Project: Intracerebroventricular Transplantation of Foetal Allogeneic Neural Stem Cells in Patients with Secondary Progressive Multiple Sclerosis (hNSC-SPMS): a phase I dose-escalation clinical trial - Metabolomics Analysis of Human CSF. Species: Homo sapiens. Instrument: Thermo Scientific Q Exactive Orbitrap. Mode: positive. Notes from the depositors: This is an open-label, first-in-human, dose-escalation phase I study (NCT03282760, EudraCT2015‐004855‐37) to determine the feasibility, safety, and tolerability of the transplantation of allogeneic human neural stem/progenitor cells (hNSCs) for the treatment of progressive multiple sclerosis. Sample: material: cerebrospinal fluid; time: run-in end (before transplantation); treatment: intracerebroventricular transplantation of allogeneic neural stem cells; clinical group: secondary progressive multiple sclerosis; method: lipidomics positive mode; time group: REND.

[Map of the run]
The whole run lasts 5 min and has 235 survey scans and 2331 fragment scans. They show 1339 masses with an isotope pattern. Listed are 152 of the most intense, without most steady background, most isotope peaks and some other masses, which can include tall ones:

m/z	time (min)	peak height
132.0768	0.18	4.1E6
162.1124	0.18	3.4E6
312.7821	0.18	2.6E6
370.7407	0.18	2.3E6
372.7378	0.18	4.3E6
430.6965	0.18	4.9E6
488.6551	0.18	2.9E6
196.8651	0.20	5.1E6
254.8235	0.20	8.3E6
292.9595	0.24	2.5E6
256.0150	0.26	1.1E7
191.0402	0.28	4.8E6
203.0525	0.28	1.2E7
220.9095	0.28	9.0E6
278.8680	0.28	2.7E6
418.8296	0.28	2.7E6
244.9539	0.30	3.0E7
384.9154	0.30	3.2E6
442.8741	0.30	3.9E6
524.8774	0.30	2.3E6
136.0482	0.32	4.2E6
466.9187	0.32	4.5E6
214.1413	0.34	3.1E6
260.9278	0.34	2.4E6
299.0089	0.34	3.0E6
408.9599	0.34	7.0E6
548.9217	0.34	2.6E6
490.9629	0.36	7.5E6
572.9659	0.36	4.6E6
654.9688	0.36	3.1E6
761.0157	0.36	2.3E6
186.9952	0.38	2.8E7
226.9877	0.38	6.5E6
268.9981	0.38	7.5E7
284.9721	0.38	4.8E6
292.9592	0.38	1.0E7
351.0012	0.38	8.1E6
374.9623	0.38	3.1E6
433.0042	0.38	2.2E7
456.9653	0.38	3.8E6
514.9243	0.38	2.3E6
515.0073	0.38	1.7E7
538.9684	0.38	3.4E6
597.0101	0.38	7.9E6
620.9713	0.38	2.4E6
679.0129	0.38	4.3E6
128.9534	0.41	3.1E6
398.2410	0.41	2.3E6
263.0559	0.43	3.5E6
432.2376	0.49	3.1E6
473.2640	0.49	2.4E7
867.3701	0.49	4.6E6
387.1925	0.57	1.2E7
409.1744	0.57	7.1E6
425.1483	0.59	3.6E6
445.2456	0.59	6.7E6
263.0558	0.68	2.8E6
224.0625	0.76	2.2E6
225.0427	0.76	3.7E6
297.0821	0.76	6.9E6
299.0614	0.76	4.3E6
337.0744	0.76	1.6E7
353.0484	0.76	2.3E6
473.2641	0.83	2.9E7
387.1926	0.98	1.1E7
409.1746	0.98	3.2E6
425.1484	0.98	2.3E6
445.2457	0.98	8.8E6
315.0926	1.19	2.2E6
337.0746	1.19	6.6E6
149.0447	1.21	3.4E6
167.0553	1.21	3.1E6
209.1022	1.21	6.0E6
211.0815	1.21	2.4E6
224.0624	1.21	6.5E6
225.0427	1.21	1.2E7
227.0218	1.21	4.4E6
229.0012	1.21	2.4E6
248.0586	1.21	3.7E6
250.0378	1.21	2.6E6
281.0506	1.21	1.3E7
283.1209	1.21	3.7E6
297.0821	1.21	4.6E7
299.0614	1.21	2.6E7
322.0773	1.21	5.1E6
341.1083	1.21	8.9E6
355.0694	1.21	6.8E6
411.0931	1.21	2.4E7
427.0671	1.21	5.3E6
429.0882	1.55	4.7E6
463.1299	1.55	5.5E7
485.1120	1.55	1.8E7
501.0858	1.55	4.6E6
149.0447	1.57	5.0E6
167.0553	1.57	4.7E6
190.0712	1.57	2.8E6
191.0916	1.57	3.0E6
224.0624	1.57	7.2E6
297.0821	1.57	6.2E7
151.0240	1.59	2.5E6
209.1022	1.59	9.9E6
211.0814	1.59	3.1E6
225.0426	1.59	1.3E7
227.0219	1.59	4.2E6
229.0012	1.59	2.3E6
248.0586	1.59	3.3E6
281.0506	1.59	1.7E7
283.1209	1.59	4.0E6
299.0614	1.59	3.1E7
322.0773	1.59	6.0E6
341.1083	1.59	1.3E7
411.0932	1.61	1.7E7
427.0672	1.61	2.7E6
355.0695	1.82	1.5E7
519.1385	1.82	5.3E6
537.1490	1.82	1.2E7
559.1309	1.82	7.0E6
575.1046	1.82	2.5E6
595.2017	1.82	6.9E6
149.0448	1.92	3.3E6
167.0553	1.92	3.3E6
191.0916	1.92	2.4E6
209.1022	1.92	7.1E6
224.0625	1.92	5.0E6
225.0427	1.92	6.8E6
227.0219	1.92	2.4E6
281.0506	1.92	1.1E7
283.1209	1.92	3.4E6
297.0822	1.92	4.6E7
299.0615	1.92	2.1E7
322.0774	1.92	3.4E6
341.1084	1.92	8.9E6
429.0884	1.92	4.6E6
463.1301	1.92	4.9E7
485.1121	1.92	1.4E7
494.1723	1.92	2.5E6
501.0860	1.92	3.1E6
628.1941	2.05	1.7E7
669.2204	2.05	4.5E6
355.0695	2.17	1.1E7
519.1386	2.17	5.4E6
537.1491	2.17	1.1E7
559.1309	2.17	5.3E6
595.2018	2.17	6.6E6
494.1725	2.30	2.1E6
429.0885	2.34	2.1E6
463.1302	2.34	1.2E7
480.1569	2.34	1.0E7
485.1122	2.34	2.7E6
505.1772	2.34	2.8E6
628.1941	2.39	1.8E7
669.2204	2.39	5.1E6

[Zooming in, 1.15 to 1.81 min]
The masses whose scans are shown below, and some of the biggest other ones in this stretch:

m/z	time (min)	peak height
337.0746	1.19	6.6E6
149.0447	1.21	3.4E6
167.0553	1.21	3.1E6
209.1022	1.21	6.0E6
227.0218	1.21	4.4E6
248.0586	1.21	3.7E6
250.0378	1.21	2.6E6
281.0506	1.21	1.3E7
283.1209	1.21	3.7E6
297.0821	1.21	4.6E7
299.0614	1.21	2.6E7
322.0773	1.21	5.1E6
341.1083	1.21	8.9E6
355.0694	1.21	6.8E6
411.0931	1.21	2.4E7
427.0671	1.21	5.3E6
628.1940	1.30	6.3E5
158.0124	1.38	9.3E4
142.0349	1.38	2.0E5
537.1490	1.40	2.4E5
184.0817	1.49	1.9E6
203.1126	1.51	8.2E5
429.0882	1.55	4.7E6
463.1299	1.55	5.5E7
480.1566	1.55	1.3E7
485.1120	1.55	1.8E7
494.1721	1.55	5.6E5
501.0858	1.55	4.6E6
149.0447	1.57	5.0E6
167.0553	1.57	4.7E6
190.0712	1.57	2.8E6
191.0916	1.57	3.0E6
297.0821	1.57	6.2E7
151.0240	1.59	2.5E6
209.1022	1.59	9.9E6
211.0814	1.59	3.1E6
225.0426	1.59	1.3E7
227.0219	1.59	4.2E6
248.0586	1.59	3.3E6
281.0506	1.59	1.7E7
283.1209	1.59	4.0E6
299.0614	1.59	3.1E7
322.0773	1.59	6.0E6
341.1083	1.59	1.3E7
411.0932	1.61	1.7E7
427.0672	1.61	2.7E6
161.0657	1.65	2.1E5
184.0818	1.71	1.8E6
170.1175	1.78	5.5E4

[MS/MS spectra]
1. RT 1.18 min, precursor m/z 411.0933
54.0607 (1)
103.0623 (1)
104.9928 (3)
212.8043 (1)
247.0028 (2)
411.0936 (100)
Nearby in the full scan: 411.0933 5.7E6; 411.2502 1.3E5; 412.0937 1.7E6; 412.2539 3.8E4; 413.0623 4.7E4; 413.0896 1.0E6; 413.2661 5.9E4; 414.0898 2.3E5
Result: No confident formula. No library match.

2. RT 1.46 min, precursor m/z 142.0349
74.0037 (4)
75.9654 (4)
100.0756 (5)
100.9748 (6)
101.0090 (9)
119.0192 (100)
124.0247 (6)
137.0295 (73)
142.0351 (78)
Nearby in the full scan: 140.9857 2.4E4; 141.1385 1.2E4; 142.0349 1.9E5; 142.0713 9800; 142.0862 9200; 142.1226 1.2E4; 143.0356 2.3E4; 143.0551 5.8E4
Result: Likely magnesium adduct ion: MgC4H8NO3+.

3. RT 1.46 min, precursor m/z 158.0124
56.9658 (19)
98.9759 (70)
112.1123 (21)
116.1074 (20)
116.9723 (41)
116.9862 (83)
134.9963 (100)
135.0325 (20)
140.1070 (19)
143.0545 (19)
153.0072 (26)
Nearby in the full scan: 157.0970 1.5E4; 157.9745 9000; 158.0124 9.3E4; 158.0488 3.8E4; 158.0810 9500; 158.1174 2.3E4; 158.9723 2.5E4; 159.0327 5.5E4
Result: Reads as inorganic or metal-containing ion.

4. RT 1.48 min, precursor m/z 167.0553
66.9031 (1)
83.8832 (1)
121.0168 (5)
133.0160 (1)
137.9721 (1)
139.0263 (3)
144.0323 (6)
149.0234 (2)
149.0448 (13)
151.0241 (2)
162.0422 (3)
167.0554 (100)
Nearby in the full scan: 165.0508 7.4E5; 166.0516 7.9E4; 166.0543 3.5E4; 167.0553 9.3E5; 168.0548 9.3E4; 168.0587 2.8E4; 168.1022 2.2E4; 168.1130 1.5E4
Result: Tentatively Xylonic acid, O=C(O)C(O)C(O)C(O)CO (C5H10O6, [M+H]+).

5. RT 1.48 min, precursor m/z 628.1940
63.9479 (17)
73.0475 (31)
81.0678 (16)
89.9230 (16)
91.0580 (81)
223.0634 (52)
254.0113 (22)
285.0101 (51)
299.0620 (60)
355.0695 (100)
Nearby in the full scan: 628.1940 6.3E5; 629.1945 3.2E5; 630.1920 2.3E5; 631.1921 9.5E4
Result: Reads as siloxane background ion.

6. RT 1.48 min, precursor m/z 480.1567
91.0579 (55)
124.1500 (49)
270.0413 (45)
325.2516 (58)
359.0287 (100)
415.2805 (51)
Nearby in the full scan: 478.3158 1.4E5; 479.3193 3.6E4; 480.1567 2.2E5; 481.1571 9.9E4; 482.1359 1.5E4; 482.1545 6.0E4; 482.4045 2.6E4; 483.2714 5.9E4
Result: Best ion formula, uncertain: C23H25F3N3O3S+. This ion alone may not settle the call. Much of the strong signal is not assigned to this ion.

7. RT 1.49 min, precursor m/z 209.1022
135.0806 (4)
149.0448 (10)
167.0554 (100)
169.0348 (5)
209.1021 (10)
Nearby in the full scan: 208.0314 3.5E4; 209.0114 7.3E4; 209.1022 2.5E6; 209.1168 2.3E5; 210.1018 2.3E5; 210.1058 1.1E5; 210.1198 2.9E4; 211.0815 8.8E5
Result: Best ion formula, uncertain: C8H17O6+.
Chance of each structure for C8H16O6 [M+H]+: 19% propan-2-yl (2S,3R,4R)-2,3,4,5-tetrahydroxypentanoate, CC(C)OC(=O)C(O)C(O)C(O)CO; 81% something else
Annotated peaks: 209.1021: C8H17O6+ (precursor); 167.0554: C5H11O6+ loss of C3H6; 149.0448: C5H9O5+ loss of C3H8O

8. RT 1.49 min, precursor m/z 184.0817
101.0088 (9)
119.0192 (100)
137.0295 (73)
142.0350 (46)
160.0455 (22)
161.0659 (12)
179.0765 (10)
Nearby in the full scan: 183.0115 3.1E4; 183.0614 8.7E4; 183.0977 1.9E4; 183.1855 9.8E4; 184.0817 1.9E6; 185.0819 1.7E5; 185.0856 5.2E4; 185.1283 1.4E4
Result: Likely magnesium adduct ion: MgC7H14NO3+.

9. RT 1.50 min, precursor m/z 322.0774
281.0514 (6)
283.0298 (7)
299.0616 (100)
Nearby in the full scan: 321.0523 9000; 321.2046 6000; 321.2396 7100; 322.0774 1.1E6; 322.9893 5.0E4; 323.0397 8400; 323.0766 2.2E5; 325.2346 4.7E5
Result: Reads as siloxane background ion.

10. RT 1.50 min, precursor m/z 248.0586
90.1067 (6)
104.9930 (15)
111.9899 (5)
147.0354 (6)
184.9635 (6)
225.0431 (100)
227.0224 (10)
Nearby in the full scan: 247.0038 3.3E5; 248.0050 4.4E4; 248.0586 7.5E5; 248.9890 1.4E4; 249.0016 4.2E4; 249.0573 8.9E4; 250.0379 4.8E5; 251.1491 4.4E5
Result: Reads as siloxane background ion.

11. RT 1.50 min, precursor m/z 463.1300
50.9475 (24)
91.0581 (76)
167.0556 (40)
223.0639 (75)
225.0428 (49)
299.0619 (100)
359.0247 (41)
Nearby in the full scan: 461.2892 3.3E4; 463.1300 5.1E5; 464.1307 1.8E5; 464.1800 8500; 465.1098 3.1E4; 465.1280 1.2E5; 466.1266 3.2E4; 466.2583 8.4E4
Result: Reads as siloxane background ion.

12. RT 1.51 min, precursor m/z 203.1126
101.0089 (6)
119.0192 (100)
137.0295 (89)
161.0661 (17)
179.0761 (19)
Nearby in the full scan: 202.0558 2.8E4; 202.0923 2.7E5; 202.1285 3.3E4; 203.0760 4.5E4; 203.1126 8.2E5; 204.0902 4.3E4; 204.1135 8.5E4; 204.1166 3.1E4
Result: Likely magnesium adduct ion: MgC8H19O4+.

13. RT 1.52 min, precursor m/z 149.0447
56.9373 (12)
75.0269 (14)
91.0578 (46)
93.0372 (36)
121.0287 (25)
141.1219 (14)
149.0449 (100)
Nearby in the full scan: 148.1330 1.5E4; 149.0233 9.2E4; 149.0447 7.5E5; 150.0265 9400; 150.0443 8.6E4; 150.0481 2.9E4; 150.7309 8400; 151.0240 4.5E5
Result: Appears at about the same time as scan 4, whose fragments include this mass, so it may be a piece formed before the scan. Without that clue: The ion is C5H9O5+. This ion alone may not settle the call.

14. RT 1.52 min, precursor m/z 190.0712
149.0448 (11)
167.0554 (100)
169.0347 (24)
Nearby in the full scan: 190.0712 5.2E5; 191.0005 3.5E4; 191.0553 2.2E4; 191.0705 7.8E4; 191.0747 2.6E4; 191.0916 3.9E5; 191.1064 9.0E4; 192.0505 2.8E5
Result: Reads as siloxane background ion.

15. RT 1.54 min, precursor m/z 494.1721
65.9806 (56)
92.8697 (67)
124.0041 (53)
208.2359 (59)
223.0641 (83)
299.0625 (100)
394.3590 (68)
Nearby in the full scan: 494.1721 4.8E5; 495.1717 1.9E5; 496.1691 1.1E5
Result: Reads as siloxane background ion. A better scan would help confirm this.

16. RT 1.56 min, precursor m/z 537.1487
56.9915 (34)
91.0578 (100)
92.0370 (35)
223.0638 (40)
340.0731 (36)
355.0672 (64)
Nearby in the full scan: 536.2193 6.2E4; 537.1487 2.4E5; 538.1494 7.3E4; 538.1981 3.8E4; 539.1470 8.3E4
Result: Reads as siloxane background ion. A better scan would help confirm this.

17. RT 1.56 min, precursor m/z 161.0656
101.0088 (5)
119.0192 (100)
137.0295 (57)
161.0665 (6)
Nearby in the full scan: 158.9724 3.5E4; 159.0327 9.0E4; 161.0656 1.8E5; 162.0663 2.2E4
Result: Likely magnesium adduct ion: MgC5H13O4+.

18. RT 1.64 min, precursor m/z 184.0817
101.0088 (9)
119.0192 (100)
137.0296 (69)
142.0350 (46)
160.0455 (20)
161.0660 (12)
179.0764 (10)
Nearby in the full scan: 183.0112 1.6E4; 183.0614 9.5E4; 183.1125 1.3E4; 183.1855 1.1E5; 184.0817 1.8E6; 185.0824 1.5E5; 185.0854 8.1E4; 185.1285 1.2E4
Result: Likely magnesium adduct ion: MgC7H14NO3+.

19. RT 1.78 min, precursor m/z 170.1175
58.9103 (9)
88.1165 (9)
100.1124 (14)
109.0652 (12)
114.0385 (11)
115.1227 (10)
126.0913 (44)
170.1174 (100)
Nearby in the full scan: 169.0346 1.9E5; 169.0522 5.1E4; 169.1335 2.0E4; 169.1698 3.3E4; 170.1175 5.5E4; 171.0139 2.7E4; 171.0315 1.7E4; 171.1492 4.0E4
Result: The ion is C9H16NO2+.
Annotated peaks: 170.1174: C9H16NO2+ (precursor); 126.0913: C7H12NO+ loss of C2H4O; 109.0652: C7H9O+ loss of C2H7NO; 100.1124: C6H14N+ loss of C3H2O2

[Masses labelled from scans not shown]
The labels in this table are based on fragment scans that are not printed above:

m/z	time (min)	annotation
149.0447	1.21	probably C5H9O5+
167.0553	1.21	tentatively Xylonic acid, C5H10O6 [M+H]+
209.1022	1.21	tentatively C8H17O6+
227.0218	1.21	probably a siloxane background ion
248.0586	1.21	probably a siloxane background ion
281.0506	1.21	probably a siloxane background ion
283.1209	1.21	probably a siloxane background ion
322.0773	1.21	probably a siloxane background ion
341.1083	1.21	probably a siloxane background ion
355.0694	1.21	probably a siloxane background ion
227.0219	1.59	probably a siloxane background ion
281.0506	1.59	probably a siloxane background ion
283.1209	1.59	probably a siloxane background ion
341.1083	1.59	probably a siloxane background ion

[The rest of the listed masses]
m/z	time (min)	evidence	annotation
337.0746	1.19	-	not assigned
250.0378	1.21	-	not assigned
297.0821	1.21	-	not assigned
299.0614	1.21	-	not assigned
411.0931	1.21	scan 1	not assigned
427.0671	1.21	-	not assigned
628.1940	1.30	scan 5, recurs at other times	probably a siloxane background ion (perhaps background, or a peak's tail)
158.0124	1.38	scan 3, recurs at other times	probably an inorganic or metal-containing ion (perhaps background, or a peak's tail)
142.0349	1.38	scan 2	probably a magnesium adduct ion
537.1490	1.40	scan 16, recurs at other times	probably a siloxane background ion (perhaps background, or a peak's tail)
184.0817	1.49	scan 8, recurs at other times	probably a magnesium adduct ion (perhaps background, or a peak's tail)
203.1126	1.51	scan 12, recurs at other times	probably a magnesium adduct ion (perhaps background, or a peak's tail)
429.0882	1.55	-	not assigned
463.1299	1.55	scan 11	probably a siloxane background ion
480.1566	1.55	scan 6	tentatively C23H25F3N3O3S+ (the spectrum may be mixed), which with 485.1120 and 501.0858 fits [M+NH4]+ of C23H21F3N2O3S
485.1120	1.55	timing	probably [M+Na]+ of the molecule that gives 480.1566 (tentatively C23H21F3N2O3S)
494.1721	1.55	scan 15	probably a siloxane background ion
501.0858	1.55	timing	probably [M+K]+ of the molecule that gives 480.1566 (tentatively C23H21F3N2O3S)
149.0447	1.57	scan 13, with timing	C5H9O5+, probably an in-source fragment of the molecule that gives 167.0553 (tentatively Xylonic acid)
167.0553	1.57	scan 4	tentatively Xylonic acid, C5H10O6 [M+H]+
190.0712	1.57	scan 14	probably a siloxane background ion
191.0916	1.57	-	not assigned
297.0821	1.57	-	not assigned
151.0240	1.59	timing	probably an in-source fragment of the molecule that gives 167.0553 (tentatively Xylonic acid)
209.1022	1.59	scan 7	tentatively C8H17O6+
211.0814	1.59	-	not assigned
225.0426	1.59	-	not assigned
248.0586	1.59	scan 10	probably a siloxane background ion
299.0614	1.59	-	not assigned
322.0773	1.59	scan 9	probably a siloxane background ion
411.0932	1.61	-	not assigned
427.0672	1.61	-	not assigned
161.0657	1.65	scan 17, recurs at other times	probably a magnesium adduct ion (perhaps background, or a peak's tail)
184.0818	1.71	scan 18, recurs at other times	probably a magnesium adduct ion (perhaps background, or a peak's tail)
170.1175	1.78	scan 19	C9H16NO2+

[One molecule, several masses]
- At 1.55 min, 3 masses probably come from one molecule, C23H21F3N2O3S: 480.1566 [M+NH4]+, 485.1120 [M+Na]+ and 501.0858 [M+K]+.
- At 1.57 min, 3 masses probably come from one molecule, tentatively Xylonic acid (C5H10O6): 167.0553 [M+H]+, 149.0447 fragment and 151.0240 fragment.